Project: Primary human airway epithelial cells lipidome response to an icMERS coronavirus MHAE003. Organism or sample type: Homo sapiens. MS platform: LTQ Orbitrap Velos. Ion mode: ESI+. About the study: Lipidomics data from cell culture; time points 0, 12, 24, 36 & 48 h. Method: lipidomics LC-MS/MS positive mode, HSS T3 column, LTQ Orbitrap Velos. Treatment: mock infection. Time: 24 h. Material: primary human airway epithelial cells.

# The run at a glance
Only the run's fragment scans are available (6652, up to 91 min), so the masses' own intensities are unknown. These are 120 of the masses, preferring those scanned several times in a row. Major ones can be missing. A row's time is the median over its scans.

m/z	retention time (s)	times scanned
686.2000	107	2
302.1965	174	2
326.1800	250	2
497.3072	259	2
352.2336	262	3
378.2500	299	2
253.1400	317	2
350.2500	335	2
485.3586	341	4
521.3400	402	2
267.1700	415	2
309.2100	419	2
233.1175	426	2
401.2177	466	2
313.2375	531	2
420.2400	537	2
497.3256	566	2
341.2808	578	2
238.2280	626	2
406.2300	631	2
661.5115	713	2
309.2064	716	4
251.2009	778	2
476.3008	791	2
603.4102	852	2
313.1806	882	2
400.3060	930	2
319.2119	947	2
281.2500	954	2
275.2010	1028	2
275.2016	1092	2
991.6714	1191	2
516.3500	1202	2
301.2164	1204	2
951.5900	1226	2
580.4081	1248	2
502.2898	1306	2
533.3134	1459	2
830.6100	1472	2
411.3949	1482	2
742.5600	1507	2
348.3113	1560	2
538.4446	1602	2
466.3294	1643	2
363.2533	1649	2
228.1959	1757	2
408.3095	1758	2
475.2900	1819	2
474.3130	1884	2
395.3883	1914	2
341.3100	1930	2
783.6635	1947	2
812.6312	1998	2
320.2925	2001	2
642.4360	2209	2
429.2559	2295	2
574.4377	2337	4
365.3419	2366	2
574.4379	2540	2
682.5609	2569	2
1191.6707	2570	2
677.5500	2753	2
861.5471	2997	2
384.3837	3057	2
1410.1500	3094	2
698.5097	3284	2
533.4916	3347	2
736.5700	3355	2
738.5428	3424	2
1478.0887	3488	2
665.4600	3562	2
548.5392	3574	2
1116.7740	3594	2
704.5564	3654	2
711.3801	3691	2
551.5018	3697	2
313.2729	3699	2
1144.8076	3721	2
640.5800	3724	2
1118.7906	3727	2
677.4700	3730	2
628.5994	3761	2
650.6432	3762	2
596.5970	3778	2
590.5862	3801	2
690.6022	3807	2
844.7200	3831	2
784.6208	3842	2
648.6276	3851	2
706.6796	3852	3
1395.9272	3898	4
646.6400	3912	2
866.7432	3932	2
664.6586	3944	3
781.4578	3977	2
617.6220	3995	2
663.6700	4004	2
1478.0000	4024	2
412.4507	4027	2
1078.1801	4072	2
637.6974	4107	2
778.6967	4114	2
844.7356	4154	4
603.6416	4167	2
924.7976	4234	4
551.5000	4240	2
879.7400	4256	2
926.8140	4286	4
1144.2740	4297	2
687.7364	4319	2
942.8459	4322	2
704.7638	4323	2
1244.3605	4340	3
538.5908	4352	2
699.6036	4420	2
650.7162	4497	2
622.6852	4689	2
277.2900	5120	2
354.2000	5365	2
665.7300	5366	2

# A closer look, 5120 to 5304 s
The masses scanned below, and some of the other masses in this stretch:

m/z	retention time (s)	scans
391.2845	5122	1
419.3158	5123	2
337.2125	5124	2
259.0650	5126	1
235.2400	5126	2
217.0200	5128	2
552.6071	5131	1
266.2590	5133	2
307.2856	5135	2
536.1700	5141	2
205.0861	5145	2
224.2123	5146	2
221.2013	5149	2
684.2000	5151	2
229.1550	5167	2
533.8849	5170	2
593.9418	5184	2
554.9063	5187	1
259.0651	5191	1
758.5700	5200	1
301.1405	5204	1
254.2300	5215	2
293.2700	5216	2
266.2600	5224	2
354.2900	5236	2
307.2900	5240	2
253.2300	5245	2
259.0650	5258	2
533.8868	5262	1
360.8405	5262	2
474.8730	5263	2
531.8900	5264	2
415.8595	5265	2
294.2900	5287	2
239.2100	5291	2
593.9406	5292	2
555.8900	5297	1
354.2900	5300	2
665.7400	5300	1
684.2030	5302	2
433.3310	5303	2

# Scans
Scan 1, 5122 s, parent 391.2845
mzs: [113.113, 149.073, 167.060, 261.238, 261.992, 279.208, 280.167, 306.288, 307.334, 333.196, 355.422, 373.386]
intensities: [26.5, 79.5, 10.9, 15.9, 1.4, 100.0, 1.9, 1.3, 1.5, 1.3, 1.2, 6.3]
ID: Tentative composition C24H39O4+. Some main peaks are unassigned, so the spectrum may be mixed.

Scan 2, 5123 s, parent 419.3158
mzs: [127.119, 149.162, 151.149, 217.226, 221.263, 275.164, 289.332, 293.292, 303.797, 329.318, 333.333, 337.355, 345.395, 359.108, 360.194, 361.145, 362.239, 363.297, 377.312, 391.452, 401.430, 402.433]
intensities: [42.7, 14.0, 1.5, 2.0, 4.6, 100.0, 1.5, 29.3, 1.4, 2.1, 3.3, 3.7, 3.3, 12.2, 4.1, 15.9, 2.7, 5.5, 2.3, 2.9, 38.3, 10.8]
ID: Tentative composition C26H43O4+. Some main peaks are unassigned, so the spectrum may be mixed.

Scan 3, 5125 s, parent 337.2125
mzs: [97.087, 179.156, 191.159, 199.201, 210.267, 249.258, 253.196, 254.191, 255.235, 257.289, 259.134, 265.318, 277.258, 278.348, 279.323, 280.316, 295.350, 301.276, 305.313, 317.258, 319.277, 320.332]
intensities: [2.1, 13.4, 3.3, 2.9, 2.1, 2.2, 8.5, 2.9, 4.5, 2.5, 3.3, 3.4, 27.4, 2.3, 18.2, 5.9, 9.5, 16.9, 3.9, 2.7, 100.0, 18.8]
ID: Tentative composition C18H29N2O4+. A better scan would help confirm this. Some main peaks are unassigned, so the spectrum may be mixed.

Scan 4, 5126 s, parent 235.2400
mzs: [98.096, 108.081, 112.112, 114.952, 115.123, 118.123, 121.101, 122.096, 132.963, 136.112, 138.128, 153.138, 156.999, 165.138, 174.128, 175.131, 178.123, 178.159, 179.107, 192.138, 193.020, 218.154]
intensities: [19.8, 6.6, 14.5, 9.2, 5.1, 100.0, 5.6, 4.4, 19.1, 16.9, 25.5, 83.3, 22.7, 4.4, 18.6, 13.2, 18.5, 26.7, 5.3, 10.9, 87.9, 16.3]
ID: The ion at 118.123 would be the monomer if this is a proton-bound dimer. Small ions: 121.101 C9H13+. No confident formula. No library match.

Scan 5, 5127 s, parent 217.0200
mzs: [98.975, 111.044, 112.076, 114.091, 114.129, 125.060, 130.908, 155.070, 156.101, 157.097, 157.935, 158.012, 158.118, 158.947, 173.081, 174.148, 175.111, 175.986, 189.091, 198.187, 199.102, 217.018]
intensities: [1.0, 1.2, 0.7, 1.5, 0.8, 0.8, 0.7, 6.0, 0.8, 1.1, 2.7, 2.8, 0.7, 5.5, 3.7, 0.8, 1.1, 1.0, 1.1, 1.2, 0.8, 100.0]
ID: No confident formula. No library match.

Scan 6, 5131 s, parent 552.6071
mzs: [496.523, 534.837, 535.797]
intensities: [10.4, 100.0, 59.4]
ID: Likely inorganic or metal-containing ion. A better scan would help confirm this.

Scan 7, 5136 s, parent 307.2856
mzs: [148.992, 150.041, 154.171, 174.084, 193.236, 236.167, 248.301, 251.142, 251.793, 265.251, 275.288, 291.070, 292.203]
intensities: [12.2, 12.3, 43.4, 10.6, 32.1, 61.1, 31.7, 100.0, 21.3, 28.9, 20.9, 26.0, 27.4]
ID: The ion is C18H35N4+. A better scan would help confirm this. Some main peaks are unassigned, so the spectrum may be mixed.

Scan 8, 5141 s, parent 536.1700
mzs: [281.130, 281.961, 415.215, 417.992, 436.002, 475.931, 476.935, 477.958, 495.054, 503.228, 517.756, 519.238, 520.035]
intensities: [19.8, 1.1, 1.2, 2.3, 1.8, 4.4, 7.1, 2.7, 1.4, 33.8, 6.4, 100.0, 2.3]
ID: Likely siloxane background ion. A better scan would help confirm this.

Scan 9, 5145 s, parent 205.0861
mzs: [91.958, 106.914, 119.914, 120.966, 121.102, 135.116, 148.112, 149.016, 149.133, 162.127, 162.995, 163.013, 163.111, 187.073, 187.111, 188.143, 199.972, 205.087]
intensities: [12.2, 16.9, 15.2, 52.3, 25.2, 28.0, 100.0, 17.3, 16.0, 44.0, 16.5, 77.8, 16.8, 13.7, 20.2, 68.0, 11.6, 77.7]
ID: Tentative composition C12H13O3+. This spectrum alone may not be enough to confirm it.

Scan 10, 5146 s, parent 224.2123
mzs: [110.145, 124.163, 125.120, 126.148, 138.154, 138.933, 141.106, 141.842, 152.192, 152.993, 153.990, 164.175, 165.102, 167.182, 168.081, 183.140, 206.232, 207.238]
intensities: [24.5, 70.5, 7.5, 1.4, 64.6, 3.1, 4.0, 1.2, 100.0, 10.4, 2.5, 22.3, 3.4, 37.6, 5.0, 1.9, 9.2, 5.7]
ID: The ion is C13H26N3+. A better scan would help confirm this. Some main peaks are unassigned, so the spectrum may be mixed.

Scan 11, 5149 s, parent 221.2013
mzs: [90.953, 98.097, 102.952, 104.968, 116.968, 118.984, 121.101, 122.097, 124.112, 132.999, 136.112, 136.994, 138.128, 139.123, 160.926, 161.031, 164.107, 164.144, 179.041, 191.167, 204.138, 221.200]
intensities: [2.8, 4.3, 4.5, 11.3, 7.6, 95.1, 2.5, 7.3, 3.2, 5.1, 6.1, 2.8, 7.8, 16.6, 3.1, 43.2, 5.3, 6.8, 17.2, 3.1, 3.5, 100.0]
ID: Tentative composition C14H25N2+. Another ion of the same compound would help confirm this.

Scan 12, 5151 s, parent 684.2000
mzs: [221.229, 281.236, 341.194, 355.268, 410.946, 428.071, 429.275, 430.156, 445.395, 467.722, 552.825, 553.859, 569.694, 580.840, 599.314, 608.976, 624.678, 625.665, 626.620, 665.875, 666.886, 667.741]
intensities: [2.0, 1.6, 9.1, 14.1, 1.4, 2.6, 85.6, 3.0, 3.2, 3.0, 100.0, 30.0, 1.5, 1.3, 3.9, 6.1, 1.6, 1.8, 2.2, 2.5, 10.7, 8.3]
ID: Likely siloxane background ion. A better scan would help confirm this.

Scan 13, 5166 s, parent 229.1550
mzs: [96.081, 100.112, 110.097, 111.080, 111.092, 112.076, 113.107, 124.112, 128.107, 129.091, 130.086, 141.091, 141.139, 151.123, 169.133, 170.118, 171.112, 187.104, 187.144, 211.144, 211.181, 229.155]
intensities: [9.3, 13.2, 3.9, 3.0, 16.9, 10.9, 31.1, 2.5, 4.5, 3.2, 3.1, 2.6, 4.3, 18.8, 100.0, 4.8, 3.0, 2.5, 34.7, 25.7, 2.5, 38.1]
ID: Likely formula C11H20N2O3 ([M+H]+, ion C11H21N2O3+).
Peaks:
96.081 = C6H10N+ (C5H11NO3 lost)
100.112 = C6H14N+ (C5H7NO3 lost)
111.092 = C6H11N2+ (C5H10O3 lost)
112.076 = C6H10NO+ (C5H11NO2 lost)
113.107 = C6H13N2+ (C5H8O3 lost)
128.107 = C7H14NO+ (C4H7NO2 lost)
141.139 = C8H17N2+ (C3H4O3 lost)
151.123 = C9H15N2+ (C2H6O3 lost)
169.133 = C9H17N2O+ (C2H4O2 lost)
170.118 = C9H16NO2+ (C2H5NO lost)
187.144 = C9H19N2O2+ (C2H2O lost)
211.144 = C11H19N2O2+ (H2O lost)
229.155 = precursor

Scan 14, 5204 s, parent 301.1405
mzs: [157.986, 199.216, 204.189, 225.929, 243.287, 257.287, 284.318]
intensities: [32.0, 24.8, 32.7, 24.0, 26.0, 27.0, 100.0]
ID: Tentative composition C16H22NaO4+.

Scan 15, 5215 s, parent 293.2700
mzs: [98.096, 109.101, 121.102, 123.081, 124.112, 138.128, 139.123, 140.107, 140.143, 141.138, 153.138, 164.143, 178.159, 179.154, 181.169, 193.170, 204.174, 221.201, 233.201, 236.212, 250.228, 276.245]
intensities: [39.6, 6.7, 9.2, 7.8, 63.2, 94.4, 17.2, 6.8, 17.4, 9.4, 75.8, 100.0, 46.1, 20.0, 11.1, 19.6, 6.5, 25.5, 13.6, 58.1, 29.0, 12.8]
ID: Likely formula C17H32N4 ([M+H]+, ion C17H33N4+).
Peaks:
98.096 = C6H12N+ (C11H21N3 lost)
109.101 = C8H13+ (C9H20N4 lost)
121.102 = C9H13+ (C8H20N4 lost)
124.112 = C8H14N+ (C9H19N3 lost)
138.128 = C9H16N+ (C8H17N3 lost)
139.123 = C8H15N2+ (C9H18N2 lost)
140.143 = C9H18N+ (C8H15N3 lost)
141.138 = C8H17N2+ (C9H16N2 lost)
153.138 = C9H17N2+ (C8H16N2 lost)
164.143 = C11H18N+ (C6H15N3 lost)
178.159 = C12H20N+ (C5H13N3 lost)
179.154 = C11H19N2+ (C6H14N2 lost)
181.169 = C11H21N2+ (C6H12N2 lost)
193.170 = C12H21N2+ (C5H12N2 lost)
204.174 = C14H22N+ (C3H11N3 lost)
221.201 = C14H25N2+ (C3H8N2 lost)
233.201 = C15H25N2+ (C2H8N2 lost)
236.212 = C14H26N3+ (C3H7N lost)
250.228 = C15H28N3+ (C2H5N lost)
276.245 = C17H30N3+ (NH3 lost)

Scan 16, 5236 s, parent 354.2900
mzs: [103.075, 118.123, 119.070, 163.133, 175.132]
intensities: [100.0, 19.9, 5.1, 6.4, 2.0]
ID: Small ions: 119.070 C5H11O3+, 118.123 C6H16NO+. No confident formula. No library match.

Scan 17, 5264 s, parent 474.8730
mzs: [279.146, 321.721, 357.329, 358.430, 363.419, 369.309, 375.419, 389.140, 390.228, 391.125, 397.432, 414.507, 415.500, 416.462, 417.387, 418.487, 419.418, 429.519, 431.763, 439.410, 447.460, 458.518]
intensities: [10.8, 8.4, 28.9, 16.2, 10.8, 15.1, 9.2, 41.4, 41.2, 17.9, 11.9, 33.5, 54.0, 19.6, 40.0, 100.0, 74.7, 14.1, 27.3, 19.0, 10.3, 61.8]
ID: Likely inorganic or metal-containing ion. A better scan would help confirm this.

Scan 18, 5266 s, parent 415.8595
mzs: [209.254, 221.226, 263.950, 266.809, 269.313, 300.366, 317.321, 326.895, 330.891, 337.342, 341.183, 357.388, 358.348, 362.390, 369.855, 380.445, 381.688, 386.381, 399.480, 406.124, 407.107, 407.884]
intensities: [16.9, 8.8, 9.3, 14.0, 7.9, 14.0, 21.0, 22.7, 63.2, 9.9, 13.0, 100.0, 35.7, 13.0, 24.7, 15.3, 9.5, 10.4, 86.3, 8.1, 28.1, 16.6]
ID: Likely inorganic or metal-containing ion. A better scan would help confirm this.

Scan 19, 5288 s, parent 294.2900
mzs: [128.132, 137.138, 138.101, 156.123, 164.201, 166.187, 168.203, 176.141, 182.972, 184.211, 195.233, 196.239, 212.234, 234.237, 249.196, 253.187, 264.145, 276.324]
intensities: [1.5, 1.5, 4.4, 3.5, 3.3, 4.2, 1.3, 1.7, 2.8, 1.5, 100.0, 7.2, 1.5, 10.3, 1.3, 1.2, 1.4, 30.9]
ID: The ion is C18H36N3+. A better scan would help confirm this. Some main peaks are unassigned, so the spectrum may be mixed.

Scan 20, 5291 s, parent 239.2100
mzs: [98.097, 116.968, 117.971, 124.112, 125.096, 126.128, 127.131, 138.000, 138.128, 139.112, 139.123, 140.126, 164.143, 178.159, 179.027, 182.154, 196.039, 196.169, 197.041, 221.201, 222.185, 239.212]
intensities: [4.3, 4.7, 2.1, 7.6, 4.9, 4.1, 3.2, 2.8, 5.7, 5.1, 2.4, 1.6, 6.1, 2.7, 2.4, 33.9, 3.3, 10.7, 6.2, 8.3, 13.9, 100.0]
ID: Likely formula C14H26N2O ([M+H]+, ion C14H27N2O+).
Peaks:
98.097 = C6H12N+ (C8H15NO lost)
124.112 = C8H14N+ (C6H13NO lost)
125.096 = C8H13O+ (C6H14N2 lost)
126.128 = C8H16N+ (C6H11NO lost)
138.128 = C9H16N+ (C5H11NO lost)
139.112 = C9H15O+ (C5H12N2 lost)
139.123 = C8H15N2+ (C6H12O lost)
164.143 = C11H18N+ (C3H9NO lost)
178.159 = C12H20N+ (C2H7NO lost)
182.154 = C11H20NO+ (C3H7N lost)
196.169 = C12H22NO+ (C2H5N lost)
221.201 = C14H25N2+ (H2O lost)
222.185 = C14H24NO+ (NH3 lost)
239.212 = precursor

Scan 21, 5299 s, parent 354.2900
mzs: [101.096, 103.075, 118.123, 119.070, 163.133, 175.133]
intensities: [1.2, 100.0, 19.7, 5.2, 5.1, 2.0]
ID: Small ions: 119.070 C5H11O3+, 118.123 C6H16NO+. No confident formula. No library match.

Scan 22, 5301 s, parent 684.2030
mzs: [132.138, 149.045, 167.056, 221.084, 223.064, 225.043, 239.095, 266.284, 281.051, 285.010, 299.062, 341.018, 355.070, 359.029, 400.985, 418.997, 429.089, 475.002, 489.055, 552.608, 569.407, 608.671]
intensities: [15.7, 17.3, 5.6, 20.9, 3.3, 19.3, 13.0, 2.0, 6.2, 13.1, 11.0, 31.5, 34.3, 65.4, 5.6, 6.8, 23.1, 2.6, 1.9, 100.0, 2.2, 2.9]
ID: Likely siloxane background ion.

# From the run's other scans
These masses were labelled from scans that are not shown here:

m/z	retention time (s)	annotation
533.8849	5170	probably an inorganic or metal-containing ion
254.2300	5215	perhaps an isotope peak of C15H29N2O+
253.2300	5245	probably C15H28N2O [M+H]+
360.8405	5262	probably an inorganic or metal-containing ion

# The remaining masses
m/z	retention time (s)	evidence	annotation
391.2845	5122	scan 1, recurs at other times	tentatively C24H39O4+ (the spectrum may be mixed) (perhaps background, or a peak's tail)
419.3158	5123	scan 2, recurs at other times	tentatively C26H43O4+ (the spectrum may be mixed) (perhaps background, or a peak's tail)
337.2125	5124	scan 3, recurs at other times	tentatively C18H29N2O4+ (the spectrum may be mixed) (perhaps background, or a peak's tail)
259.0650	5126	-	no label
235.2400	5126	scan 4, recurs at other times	no label (perhaps background, or a peak's tail)
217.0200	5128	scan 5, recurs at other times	no label (perhaps background, or a peak's tail)
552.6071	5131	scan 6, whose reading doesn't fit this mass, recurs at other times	no label (perhaps background, or a peak's tail)
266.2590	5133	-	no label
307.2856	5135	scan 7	probably C18H35N4+ (the spectrum may be mixed)
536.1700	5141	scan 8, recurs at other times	probably a siloxane background ion (perhaps background, or a peak's tail)
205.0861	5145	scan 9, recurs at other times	tentatively C12H13O3+ (perhaps background, or a peak's tail)
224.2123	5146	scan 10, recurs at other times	probably C13H26N3+ (the spectrum may be mixed) (perhaps background, or a peak's tail)
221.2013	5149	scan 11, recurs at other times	tentatively C14H25N2+ (perhaps background, or a peak's tail)
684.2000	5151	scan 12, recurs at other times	probably a siloxane background ion (perhaps background, or a peak's tail)
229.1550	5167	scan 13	probably C11H20N2O3 [M+H]+
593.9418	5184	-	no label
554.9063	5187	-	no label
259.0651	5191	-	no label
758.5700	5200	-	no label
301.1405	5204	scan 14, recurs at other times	tentatively C16H22NaO4+ (perhaps background, or a peak's tail)
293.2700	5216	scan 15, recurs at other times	probably C17H32N4 [M+H]+ (perhaps background, or a peak's tail)
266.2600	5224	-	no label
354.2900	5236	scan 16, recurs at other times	no label (perhaps background, or a peak's tail)
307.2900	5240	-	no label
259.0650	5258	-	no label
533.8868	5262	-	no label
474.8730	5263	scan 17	probably an inorganic or metal-containing ion
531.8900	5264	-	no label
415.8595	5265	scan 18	probably an inorganic or metal-containing ion
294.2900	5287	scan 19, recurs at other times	probably C18H36N3+ (the spectrum may be mixed) (perhaps background, or a peak's tail)
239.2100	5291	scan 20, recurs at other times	probably C14H26N2O [M+H]+ (perhaps background, or a peak's tail)
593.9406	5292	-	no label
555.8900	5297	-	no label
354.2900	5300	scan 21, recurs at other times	no label (perhaps background, or a peak's tail)
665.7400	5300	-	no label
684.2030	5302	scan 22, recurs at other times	probably a siloxane background ion (perhaps background, or a peak's tail)
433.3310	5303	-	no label